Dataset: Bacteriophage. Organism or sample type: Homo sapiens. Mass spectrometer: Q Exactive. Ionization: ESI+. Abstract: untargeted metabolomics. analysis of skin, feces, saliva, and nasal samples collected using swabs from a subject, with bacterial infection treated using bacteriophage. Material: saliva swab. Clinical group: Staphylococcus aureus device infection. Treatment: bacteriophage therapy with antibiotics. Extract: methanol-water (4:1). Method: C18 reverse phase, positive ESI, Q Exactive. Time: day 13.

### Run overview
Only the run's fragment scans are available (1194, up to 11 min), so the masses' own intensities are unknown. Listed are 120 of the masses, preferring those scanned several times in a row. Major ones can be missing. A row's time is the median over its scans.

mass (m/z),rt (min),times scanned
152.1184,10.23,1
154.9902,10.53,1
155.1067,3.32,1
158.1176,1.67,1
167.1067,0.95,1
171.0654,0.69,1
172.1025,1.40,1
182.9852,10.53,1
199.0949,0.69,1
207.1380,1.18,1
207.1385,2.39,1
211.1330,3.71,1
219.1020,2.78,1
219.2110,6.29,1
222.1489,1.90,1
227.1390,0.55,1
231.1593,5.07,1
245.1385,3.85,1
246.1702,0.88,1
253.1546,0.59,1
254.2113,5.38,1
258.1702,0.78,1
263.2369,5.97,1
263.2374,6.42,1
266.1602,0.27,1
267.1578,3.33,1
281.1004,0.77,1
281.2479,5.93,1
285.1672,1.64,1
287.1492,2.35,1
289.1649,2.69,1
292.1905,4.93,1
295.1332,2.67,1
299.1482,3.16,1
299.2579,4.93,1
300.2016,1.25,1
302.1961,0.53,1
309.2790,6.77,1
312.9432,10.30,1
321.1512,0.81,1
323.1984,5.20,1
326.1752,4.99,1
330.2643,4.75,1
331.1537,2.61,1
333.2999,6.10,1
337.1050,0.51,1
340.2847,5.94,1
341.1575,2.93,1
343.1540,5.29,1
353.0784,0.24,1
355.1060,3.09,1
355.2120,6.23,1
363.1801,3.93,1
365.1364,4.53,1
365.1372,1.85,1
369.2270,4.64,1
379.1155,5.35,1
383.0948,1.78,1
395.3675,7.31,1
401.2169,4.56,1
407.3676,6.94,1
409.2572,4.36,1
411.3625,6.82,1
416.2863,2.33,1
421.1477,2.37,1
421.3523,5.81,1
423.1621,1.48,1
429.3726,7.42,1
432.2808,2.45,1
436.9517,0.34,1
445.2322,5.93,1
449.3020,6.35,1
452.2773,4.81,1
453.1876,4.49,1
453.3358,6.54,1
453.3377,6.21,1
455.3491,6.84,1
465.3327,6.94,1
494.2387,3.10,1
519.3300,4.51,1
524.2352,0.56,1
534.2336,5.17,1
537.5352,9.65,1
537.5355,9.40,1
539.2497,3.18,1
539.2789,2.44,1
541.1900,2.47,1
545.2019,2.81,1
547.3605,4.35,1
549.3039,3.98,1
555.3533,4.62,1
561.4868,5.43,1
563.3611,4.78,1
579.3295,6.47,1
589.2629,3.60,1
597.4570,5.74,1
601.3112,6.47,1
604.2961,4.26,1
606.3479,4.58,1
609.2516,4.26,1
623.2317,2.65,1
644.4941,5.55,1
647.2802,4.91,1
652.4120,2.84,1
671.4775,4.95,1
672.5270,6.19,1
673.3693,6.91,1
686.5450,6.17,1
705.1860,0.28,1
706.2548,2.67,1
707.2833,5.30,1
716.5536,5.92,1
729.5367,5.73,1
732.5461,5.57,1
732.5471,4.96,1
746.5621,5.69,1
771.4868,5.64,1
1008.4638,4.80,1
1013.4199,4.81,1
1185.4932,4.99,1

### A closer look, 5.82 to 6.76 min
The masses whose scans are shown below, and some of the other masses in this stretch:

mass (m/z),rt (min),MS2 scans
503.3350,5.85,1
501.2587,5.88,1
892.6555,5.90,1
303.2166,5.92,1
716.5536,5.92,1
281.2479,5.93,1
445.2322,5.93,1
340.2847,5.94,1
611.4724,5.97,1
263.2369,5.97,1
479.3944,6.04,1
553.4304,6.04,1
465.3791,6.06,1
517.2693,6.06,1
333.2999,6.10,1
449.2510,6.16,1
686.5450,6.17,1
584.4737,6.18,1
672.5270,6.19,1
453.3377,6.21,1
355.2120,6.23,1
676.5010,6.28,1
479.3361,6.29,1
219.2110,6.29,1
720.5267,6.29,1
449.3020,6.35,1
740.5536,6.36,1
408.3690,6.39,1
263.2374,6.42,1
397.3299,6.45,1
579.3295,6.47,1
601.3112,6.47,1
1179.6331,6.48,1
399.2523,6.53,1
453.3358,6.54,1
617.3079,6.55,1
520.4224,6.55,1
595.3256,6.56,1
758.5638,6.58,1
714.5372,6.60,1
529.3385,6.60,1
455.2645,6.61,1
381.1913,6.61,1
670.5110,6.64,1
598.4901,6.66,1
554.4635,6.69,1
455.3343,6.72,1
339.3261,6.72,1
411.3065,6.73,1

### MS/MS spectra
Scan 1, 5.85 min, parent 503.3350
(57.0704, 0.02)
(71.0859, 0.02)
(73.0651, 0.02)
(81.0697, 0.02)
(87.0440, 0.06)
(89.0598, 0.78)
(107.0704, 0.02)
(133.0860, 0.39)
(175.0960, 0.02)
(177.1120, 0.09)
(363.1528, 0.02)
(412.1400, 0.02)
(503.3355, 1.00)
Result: Ion C25H52KO7+, likely [M+K]+ of C25H52O7; structure open. Estimated probability 0.87. Class: Organooxygen compounds. Another ion of the same compound would help confirm this.
Peak assignments: 503.3355 = C25H52KO7+ (precursor) | 87.0440 = C4H7O2+

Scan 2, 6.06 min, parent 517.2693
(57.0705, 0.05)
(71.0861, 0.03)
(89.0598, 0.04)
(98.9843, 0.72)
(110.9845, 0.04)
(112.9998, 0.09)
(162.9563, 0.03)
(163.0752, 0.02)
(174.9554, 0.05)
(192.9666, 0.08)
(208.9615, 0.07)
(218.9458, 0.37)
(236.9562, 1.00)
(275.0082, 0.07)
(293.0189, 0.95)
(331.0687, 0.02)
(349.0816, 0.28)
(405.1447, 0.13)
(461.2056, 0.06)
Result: Ranked ion formulas (unconfirmed): C22H47O9P2+ 0.18. Fragments with one fitting formula: 57.0705 C4H9+.

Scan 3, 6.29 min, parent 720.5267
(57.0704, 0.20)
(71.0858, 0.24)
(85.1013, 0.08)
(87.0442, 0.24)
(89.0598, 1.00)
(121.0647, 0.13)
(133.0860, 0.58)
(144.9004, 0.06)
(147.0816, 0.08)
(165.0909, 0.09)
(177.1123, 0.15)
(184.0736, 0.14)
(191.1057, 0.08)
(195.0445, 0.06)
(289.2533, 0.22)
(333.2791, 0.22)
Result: Ion formula probably C38H74NO11+. Estimated probability 0.55.
Possible structures for C38H70O11 [M+NH4]+ (probability): CCCCCCCCCCCCc1ccc(OCCOCCOCCOCCOCCOCCOCCOCCOCCOCCO)cc1 (in silico) 0.22 | not listed 0.78
Peak assignments: 333.2791 = C22H37O2+ | 289.2533 = C20H33O+ | 195.0445 = C13H7O2+ | 165.0909 = C10H13O2+ | 121.0647 = C8H9O+ | 87.0442 = C4H7O2+ | 85.1013 = C6H13+ | 71.0858 = C5H11+ | 57.0704 = C4H9+

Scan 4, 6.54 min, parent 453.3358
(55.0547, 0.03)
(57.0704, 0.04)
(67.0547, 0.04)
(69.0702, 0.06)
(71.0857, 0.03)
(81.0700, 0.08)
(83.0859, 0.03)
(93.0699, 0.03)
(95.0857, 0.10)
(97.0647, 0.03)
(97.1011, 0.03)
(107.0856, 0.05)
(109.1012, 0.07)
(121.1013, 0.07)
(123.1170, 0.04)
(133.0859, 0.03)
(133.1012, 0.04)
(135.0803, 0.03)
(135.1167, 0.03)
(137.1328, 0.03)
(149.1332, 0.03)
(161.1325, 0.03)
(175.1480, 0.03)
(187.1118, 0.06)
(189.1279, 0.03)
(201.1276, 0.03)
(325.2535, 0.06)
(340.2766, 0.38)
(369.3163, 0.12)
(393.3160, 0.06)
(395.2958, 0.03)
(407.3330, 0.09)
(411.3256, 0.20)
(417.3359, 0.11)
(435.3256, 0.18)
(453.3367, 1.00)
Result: Ion formula probably C28H46NaO3+. Another ion of the same compound would help confirm this. Estimated probability 0.79.
Peak assignments: 453.3367 = C28H46NaO3+ (precursor) | 417.3359 = C27H45O3+ (loss of CHNa) | 411.3256 = C28H43O2+ | 393.3160 = C28H41O+ | 369.3163 = C26H41O+ (loss of C2H5NaO2) | 340.2766 = C24H36O+• | 325.2535 = C23H33O+ | 201.1276 = C14H17O+ | 189.1279 = C13H17O+ | 187.1118 = C13H15O+ | 175.1480 = C13H19+ | 161.1325 = C12H17+ | 149.1332 = C11H17+ | 137.1328 = C10H17+ | 135.1167 = C10H15+ | 135.0803 = C9H11O+ | 133.1012 = C10H13+ | 123.1170 = C9H15+ | 121.1013 = C9H13+ | 109.1012 = C8H13+ | 107.0856 = C8H11+ | 97.1011 = C7H13+ | 97.0647 = C6H9O+ | 95.0857 = C7H11+ | 93.0699 = C7H9+ | 83.0859 = C6H11+ | 81.0700 = C6H9+ | 71.0857 = C5H11+ | 69.0702 = C5H9+ | 67.0547 = C5H7+ | 57.0704 = C4H9+ | 55.0547 = C4H7+

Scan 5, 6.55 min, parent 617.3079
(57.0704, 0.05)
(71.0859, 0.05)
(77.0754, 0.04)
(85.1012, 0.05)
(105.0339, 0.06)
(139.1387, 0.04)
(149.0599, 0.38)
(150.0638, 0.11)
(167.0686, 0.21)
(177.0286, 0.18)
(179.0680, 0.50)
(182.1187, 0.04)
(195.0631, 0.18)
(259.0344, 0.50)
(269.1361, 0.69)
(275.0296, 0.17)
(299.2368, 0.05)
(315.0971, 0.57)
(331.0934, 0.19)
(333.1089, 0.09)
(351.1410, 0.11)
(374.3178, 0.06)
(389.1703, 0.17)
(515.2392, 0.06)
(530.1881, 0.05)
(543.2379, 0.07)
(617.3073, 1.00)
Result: Fragments with one fitting formula: 85.1012 C6H13+, 71.0859 C5H11+, 57.0704 C4H9+.

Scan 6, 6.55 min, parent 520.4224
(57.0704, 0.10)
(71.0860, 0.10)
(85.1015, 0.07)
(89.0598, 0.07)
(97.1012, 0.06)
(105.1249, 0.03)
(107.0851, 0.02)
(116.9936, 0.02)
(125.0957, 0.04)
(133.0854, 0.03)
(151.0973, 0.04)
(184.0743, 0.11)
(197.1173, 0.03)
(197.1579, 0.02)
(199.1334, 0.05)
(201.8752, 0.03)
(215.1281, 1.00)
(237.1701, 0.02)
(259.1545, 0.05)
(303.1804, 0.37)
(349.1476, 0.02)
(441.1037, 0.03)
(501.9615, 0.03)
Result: Ion formula probably C28H58NO7+. Estimated probability 0.57.
Peak assignments: 259.1545 = C13H23O5+ | 215.1281 = C11H19O4+ | 199.1334 = C11H19O3+ | 151.0973 = C6H15O4+ | 125.0957 = C8H13O+ | 97.1012 = C7H13+ | 85.1015 = C6H13+ | 71.0860 = C5H11+ | 57.0704 = C4H9+

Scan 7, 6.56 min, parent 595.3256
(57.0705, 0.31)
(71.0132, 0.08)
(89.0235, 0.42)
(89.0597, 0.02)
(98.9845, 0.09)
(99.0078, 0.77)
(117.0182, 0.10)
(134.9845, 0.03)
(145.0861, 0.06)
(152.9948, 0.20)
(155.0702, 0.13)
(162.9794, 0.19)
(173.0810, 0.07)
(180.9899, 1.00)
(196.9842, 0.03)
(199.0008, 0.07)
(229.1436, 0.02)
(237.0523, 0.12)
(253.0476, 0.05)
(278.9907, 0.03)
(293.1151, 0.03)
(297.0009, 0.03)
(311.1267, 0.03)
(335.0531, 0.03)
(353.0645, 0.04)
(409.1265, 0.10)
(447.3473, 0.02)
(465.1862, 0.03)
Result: Ion formula probably C28H52O11P+. Estimated probability 0.65.
Peak assignments: 409.1265 = C16H26O10P+ | 353.0645 = C12H18O10P+ | 253.0476 = C8H14O7P+ | 237.0523 = C8H14O6P+ | 199.0008 = C4H8O7P+ | 180.9899 = C4H6O6P+ | 173.0810 = C8H13O4+ | 162.9794 = C4H4O5P+ | 155.0702 = C8H11O3+ | 152.9948 = C3H6O5P+ | 145.0861 = C7H13O3+ | 117.0182 = C4H5O4+ | 99.0078 = C4H3O3+ | 98.9845 = H4O4P+ | 89.0235 = C3H5O3+ | 71.0132 = C3H3O2+ | 57.0705 = C4H9+

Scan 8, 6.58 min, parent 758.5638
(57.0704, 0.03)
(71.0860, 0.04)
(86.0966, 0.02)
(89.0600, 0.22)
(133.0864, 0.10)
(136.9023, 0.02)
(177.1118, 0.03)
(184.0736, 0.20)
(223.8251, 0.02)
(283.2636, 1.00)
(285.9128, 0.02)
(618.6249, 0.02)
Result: Likely CCCCCCCCCCCCCCCC(=O)OCCOCCOCCOCCOCCOCCOCCOCCOCCOCCOCCO or a close isomer (C38H76O13, [M+NH4]+). Estimated probability 0.74.
Peak assignments: 283.2636 = C18H35O2+ | 133.0864 = C6H13O3+ | 89.0600 = C4H9O2+ | 71.0860 = C5H11+

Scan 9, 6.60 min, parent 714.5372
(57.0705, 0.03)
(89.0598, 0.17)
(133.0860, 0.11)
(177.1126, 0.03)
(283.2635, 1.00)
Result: Likely CCCCCCCCCCCCCCCC(=O)OCCOCCOCCOCCOCCOCCOCCOCCOCCOCCO or a close isomer (C36H72O12, [M+NH4]+). Estimated probability 0.72. Class: Fatty Acyls.
Peak assignments: 283.2635 = C18H35O2+ | 133.0860 = C6H13O3+ | 89.0598 = C4H9O2+

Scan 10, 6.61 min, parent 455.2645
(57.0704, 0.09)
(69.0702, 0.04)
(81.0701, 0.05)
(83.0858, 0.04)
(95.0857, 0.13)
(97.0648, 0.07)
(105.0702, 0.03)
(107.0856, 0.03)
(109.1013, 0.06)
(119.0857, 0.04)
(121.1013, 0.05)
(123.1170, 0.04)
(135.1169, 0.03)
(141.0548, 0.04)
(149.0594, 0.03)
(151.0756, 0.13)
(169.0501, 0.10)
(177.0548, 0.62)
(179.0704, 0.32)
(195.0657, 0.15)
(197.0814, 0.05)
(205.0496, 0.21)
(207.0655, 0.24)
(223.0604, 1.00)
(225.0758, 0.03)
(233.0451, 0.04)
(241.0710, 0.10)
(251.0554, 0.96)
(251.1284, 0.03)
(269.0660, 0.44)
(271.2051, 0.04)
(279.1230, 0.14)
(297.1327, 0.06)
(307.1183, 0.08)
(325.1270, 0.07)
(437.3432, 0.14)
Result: Ion formula probably C24H39O8+. Estimated probability 0.50.
Peak assignments: 297.1327 = C15H21O6+ | 279.1230 = C15H19O5+ | 269.0660 = C12H13O7+ | 241.0710 = C11H13O6+ | 233.0451 = C12H9O5+ | 223.0604 = C11H11O5+ | 207.0655 = C11H11O4+ | 205.0496 = C11H9O4+ | 197.0814 = C10H13O4+ | 195.0657 = C10H11O4+ | 179.0704 = C10H11O3+ | 177.0548 = C10H9O3+ | 169.0501 = C8H9O4+ | 151.0756 = C9H11O2+ | 141.0548 = C7H9O3+ | 123.1170 = C9H15+ | 121.1013 = C9H13+ | 119.0857 = C9H11+ | 109.1013 = C8H13+ | 97.0648 = C6H9O+ | 95.0857 = C7H11+ | 81.0701 = C6H9+ | 69.0702 = C5H9+ | 57.0704 = C4H9+

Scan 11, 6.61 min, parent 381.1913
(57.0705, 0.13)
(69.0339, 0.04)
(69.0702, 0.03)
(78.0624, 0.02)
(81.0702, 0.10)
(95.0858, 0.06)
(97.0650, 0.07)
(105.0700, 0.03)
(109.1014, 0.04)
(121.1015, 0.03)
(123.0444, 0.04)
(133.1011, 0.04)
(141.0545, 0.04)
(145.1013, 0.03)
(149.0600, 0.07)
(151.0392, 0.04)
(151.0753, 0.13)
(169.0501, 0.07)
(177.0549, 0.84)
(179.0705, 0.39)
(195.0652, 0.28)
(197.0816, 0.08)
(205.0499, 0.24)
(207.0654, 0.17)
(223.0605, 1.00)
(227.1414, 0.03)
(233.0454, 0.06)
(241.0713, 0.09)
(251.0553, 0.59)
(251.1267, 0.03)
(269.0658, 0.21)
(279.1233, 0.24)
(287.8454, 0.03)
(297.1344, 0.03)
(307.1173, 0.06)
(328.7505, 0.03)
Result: Ion formula probably C20H29O7+. Estimated probability 0.59.
Peak assignments: 307.1173 = C16H19O6+ (loss of C4H10O) | 279.1233 = C15H19O5+ | 269.0658 = C12H13O7+ | 251.0553 = C12H11O6+ | 241.0713 = C11H13O6+ | 223.0605 = C11H11O5+ | 207.0654 = C11H11O4+ | 205.0499 = C11H9O4+ | 197.0816 = C10H13O4+ | 195.0652 = C10H11O4+ | 179.0705 = C10H11O3+ | 177.0549 = C10H9O3+ | 169.0501 = C8H9O4+ | 151.0753 = C9H11O2+ | 149.0600 = C9H9O2+ | 141.0545 = C7H9O3+ | 133.1011 = C10H13+ | 123.0444 = C7H7O2+ | 97.0650 = C6H9O+ | 95.0858 = C7H11+ | 81.0702 = C6H9+ | 69.0339 = C4H5O+ | 57.0705 = C4H9+

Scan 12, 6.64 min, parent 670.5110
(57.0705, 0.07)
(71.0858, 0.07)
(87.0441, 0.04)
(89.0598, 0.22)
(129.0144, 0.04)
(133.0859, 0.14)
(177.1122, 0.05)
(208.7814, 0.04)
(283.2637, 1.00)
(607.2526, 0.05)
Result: Likely CCCCCCCCCCCCCCCC(=O)OCCOCCOCCOCCOCCOCCOCCOCCOCCO or a close isomer (C34H68O11, [M+NH4]+). Estimated probability 0.73. Class: Fatty Acyls.
Peak assignments: 283.2637 = C18H35O2+ | 177.1122 = C8H17O4+ | 133.0859 = C6H13O3+ | 89.0598 = C4H9O2+ | 71.0858 = C5H11+ | 57.0705 = C4H9+

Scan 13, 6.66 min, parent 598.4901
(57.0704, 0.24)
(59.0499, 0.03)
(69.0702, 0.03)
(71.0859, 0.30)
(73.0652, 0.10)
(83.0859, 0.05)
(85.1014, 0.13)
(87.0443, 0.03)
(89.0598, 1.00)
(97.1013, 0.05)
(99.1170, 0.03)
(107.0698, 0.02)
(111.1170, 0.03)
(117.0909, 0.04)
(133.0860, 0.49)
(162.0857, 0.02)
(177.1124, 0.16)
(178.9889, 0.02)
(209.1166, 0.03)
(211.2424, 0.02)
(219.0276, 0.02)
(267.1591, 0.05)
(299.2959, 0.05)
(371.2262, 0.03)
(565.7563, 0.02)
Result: [M+NH4]+ of C31H64O9; a weak lead is CCCCCCCCCCCCCCCOCCOCCOCCOCCOCCOCCOCCOCCO or something close to it. Estimated probability 0.64. Class: Organooxygen compounds.
Peak assignments: 267.1591 = C15H23O4+ | 97.1013 = C7H13+ | 85.1014 = C6H13+ | 83.0859 = C6H11+ | 73.0652 = C4H9O+ | 71.0859 = C5H11+ | 57.0704 = C4H9+

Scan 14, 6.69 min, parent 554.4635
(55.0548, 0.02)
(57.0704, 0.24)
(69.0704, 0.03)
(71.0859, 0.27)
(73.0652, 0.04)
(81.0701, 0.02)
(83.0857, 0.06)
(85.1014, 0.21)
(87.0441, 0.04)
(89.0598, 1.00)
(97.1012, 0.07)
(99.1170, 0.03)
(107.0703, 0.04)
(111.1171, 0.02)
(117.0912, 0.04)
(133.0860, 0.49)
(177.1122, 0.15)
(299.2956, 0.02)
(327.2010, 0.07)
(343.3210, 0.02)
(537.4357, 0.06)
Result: [M+NH4]+ of C29H60O8; a weak lead is CCCCCCCCCCCCCCCOCCOCCOCCOCCOCCOCCOCCO or something close to it. Estimated probability 0.65. Class: Organooxygen compounds.
Peak assignments: 537.4357 = C29H61O8+ (loss of NH3) | 327.2010 = C14H31O8+ | 107.0703 = C4H11O3+ | 97.1012 = C7H13+ | 85.1014 = C6H13+ | 83.0857 = C6H11+ | 73.0652 = C4H9O+ | 71.0859 = C5H11+ | 57.0704 = C4H9+

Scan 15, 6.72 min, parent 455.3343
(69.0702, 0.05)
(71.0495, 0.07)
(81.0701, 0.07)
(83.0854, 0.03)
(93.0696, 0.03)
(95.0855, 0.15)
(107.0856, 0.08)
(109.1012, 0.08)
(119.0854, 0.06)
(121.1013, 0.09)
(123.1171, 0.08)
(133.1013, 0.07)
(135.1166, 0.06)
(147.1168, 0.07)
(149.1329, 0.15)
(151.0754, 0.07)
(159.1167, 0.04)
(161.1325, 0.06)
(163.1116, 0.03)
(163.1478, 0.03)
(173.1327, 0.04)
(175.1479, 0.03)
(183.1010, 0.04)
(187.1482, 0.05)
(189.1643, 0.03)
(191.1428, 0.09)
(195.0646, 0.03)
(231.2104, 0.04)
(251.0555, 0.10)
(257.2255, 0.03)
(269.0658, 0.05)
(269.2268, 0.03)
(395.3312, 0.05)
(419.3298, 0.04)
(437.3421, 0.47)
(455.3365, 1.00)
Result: Ion formula probably C24H48NaO6+. This spectrum alone may not be enough to confirm it. Estimated probability 0.58.
Peak assignments: 455.3365 = C24H48NaO6+ (precursor) | 231.2104 = C17H27+ | 191.1428 = C13H19O+ | 189.1643 = C14H21+ | 187.1482 = C14H19+ | 183.1010 = C10H15O3+ | 175.1479 = C13H19+ | 173.1327 = C13H17+ | 163.1478 = C12H19+ | 163.1116 = C11H15O+ | 161.1325 = C12H17+ | 159.1167 = C12H15+ | 151.0754 = C9H11O2+ | 149.1329 = C11H17+ | 147.1168 = C11H15+ | 135.1166 = C10H15+ | 133.1013 = C10H13+ | 123.1171 = C9H15+ | 121.1013 = C9H13+ | 119.0854 = C9H11+ | 109.1012 = C8H13+ | 107.0856 = C8H11+ | 95.0855 = C7H11+ | 93.0696 = C7H9+ | 83.0854 = C6H11+ | 81.0701 = C6H9+ | 71.0495 = C4H7O+ | 69.0702 = C5H9+

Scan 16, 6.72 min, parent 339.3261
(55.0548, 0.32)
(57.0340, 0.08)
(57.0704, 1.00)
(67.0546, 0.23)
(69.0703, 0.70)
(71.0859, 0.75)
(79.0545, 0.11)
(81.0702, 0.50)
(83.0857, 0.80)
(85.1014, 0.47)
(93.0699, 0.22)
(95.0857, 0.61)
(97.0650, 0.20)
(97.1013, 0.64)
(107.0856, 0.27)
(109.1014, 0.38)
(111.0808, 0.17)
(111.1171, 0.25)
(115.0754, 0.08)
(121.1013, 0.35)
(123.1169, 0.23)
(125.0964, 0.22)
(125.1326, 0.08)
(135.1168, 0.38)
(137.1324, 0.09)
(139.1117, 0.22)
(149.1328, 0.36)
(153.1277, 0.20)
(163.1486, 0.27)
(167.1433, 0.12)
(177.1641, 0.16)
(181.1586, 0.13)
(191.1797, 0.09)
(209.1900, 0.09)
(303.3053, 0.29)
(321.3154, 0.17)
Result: Ion C22H43O2+, likely [M+H-H2O]+ of C22H44O3; structure open. Estimated probability 0.83. Class: Fatty Acyls.
Peak assignments: 321.3154 = C22H41O+ (loss of H2O) | 303.3053 = C22H39+ (loss of 2 H2O) | 209.1900 = C14H25O+ | 181.1586 = C12H21O+ | 177.1641 = C13H21+ | 167.1433 = C11H19O+ | 163.1486 = C12H19+ | 153.1277 = C10H17O+ | 149.1328 = C11H17+ | 139.1117 = C9H15O+ | 137.1324 = C10H17+ | 135.1168 = C10H15+ | 125.1326 = C9H17+ | 125.0964 = C8H13O+ | 123.1169 = C9H15+ | 121.1013 = C9H13+ | 115.0754 = C6H11O2+ | 111.1171 = C8H15+ | 111.0808 = C7H11O+ | 109.1014 = C8H13+ | 107.0856 = C8H11+ | 97.1013 = C7H13+ | 97.0650 = C6H9O+ | 95.0857 = C7H11+ | 93.0699 = C7H9+ | 85.1014 = C6H13+ | 83.0857 = C6H11+ | 81.0702 = C6H9+ | 79.0545 = C6H7+ | 71.0859 = C5H11+ | 69.0703 = C5H9+ | 67.0546 = C5H7+ | 57.0704 = C4H9+ | 57.0340 = C3H5O+ | 55.0548 = C4H7+

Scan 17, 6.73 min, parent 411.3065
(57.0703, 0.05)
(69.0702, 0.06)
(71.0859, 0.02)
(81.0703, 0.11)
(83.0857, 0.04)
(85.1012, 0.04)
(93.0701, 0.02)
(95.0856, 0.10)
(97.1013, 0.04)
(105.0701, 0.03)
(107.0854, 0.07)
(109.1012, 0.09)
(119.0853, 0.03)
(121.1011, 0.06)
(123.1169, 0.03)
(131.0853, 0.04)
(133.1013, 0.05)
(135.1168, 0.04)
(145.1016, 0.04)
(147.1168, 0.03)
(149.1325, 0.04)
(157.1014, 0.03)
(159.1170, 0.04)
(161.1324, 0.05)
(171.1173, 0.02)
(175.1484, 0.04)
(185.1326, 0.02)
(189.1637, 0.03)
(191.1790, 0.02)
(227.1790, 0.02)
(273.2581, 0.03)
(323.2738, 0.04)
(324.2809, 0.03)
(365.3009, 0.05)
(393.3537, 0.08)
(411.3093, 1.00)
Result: Ranked ion formulas (unconfirmed): C19H43N2O7+ 0.19. Mass differences fit CH2O2 to 365.3009. Fragments with one fitting formula: 171.1173 C13H15+, 161.1324 C12H17+, 159.1170 C12H15+, 157.1014 C12H13+, 149.1325 C11H17+, 147.1168 C11H15+, 145.1016 C11H13+, 135.1168 C10H15+, 133.1013 C10H13+, 131.0853 C10H11+, 123.1169 C9H15+, 121.1011 C9H13+, 119.0853 C9H11+, 109.1012 C8H13+, 107.0854 C8H11+, 105.0701 C8H9+, 97.1013 C7H13+, 95.0856 C7H11+, 93.0701 C7H9+, 85.1012 C6H13+, 83.0857 C6H11+, 81.0703 C6H9+, 71.0859 C5H11+, 69.0702 C5H9+, 57.0703 C4H9+.

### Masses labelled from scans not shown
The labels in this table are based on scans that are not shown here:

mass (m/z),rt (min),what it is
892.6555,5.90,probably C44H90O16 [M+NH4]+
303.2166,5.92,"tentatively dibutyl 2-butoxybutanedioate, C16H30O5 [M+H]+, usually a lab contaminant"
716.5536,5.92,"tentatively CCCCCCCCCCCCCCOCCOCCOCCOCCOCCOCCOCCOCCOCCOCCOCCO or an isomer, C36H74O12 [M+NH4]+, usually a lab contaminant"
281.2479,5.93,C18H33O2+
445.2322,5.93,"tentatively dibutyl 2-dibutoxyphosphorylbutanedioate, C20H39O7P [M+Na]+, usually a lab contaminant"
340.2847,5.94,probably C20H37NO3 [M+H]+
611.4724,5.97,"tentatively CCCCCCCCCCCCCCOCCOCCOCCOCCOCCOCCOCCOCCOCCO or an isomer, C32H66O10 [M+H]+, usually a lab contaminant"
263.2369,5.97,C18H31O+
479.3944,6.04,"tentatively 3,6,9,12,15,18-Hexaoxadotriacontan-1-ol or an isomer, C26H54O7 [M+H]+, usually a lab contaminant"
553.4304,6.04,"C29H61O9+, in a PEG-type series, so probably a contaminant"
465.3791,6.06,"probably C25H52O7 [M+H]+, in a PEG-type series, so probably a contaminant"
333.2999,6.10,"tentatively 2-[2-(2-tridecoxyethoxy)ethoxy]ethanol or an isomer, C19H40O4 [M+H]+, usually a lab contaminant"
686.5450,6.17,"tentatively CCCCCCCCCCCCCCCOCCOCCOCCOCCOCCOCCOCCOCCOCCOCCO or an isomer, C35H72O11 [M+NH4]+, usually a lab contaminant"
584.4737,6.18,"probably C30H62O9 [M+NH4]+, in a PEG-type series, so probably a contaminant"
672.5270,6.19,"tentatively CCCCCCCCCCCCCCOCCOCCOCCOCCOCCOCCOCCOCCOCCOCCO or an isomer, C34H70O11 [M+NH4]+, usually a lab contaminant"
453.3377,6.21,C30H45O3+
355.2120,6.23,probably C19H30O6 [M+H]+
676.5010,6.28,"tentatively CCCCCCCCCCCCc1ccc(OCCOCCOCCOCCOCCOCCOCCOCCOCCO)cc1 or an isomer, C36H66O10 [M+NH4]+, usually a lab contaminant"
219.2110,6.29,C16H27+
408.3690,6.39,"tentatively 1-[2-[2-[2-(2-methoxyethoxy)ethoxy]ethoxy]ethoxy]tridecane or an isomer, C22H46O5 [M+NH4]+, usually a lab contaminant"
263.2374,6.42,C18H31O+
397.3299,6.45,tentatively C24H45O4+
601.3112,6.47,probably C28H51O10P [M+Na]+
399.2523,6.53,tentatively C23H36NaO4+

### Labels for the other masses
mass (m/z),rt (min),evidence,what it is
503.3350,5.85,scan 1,probably C25H52O7 [M+K]+
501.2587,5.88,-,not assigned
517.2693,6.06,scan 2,not assigned
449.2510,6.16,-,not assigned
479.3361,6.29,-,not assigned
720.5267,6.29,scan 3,"tentatively C38H74NO11+, in a PEG-type series, so probably a contaminant"
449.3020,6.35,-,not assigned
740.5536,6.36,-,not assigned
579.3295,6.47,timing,probably [M+H]+ of the molecule that gives 601.3112 (C28H51O10P)
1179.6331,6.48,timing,probably [2M+Na]+ of the molecule that gives 601.3112 (C28H51O10P)
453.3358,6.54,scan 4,tentatively C28H46NaO3+
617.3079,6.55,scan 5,not assigned
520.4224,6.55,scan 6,tentatively C28H58NO7+
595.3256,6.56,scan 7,tentatively C28H52O11P+
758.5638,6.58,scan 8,"likely CCCCCCCCCCCCCCCC(=O)OCCOCCOCCOCCOCCOCCOCCOCCOCCOCCOCCO or an isomer, C38H76O13 [M+NH4]+, usually a lab contaminant"
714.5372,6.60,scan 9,"likely CCCCCCCCCCCCCCCC(=O)OCCOCCOCCOCCOCCOCCOCCOCCOCCOCCO or an isomer, C36H72O12 [M+NH4]+, usually a lab contaminant"
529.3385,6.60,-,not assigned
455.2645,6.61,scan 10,tentatively C24H39O8+
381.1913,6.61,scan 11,tentatively C20H29O7+
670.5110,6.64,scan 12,"likely CCCCCCCCCCCCCCCC(=O)OCCOCCOCCOCCOCCOCCOCCOCCOCCO or an isomer, C34H68O11 [M+NH4]+, usually a lab contaminant"
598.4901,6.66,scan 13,"tentatively CCCCCCCCCCCCCCCOCCOCCOCCOCCOCCOCCOCCOCCO or an isomer, C31H64O9 [M+NH4]+, usually a lab contaminant"
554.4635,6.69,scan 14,"tentatively CCCCCCCCCCCCCCCOCCOCCOCCOCCOCCOCCOCCO or an isomer, C29H60O8 [M+NH4]+, usually a lab contaminant"
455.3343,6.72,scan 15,tentatively C24H48NaO6+
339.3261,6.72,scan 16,probably C22H44O3 [M+H-H2O]+
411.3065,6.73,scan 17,not assigned

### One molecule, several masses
- At 6.47 min, 3 masses probably come from one molecule, C28H51O10P: 601.3112 [M+Na]+, 579.3295 [M+H]+ and 1179.6331 [2M+Na]+.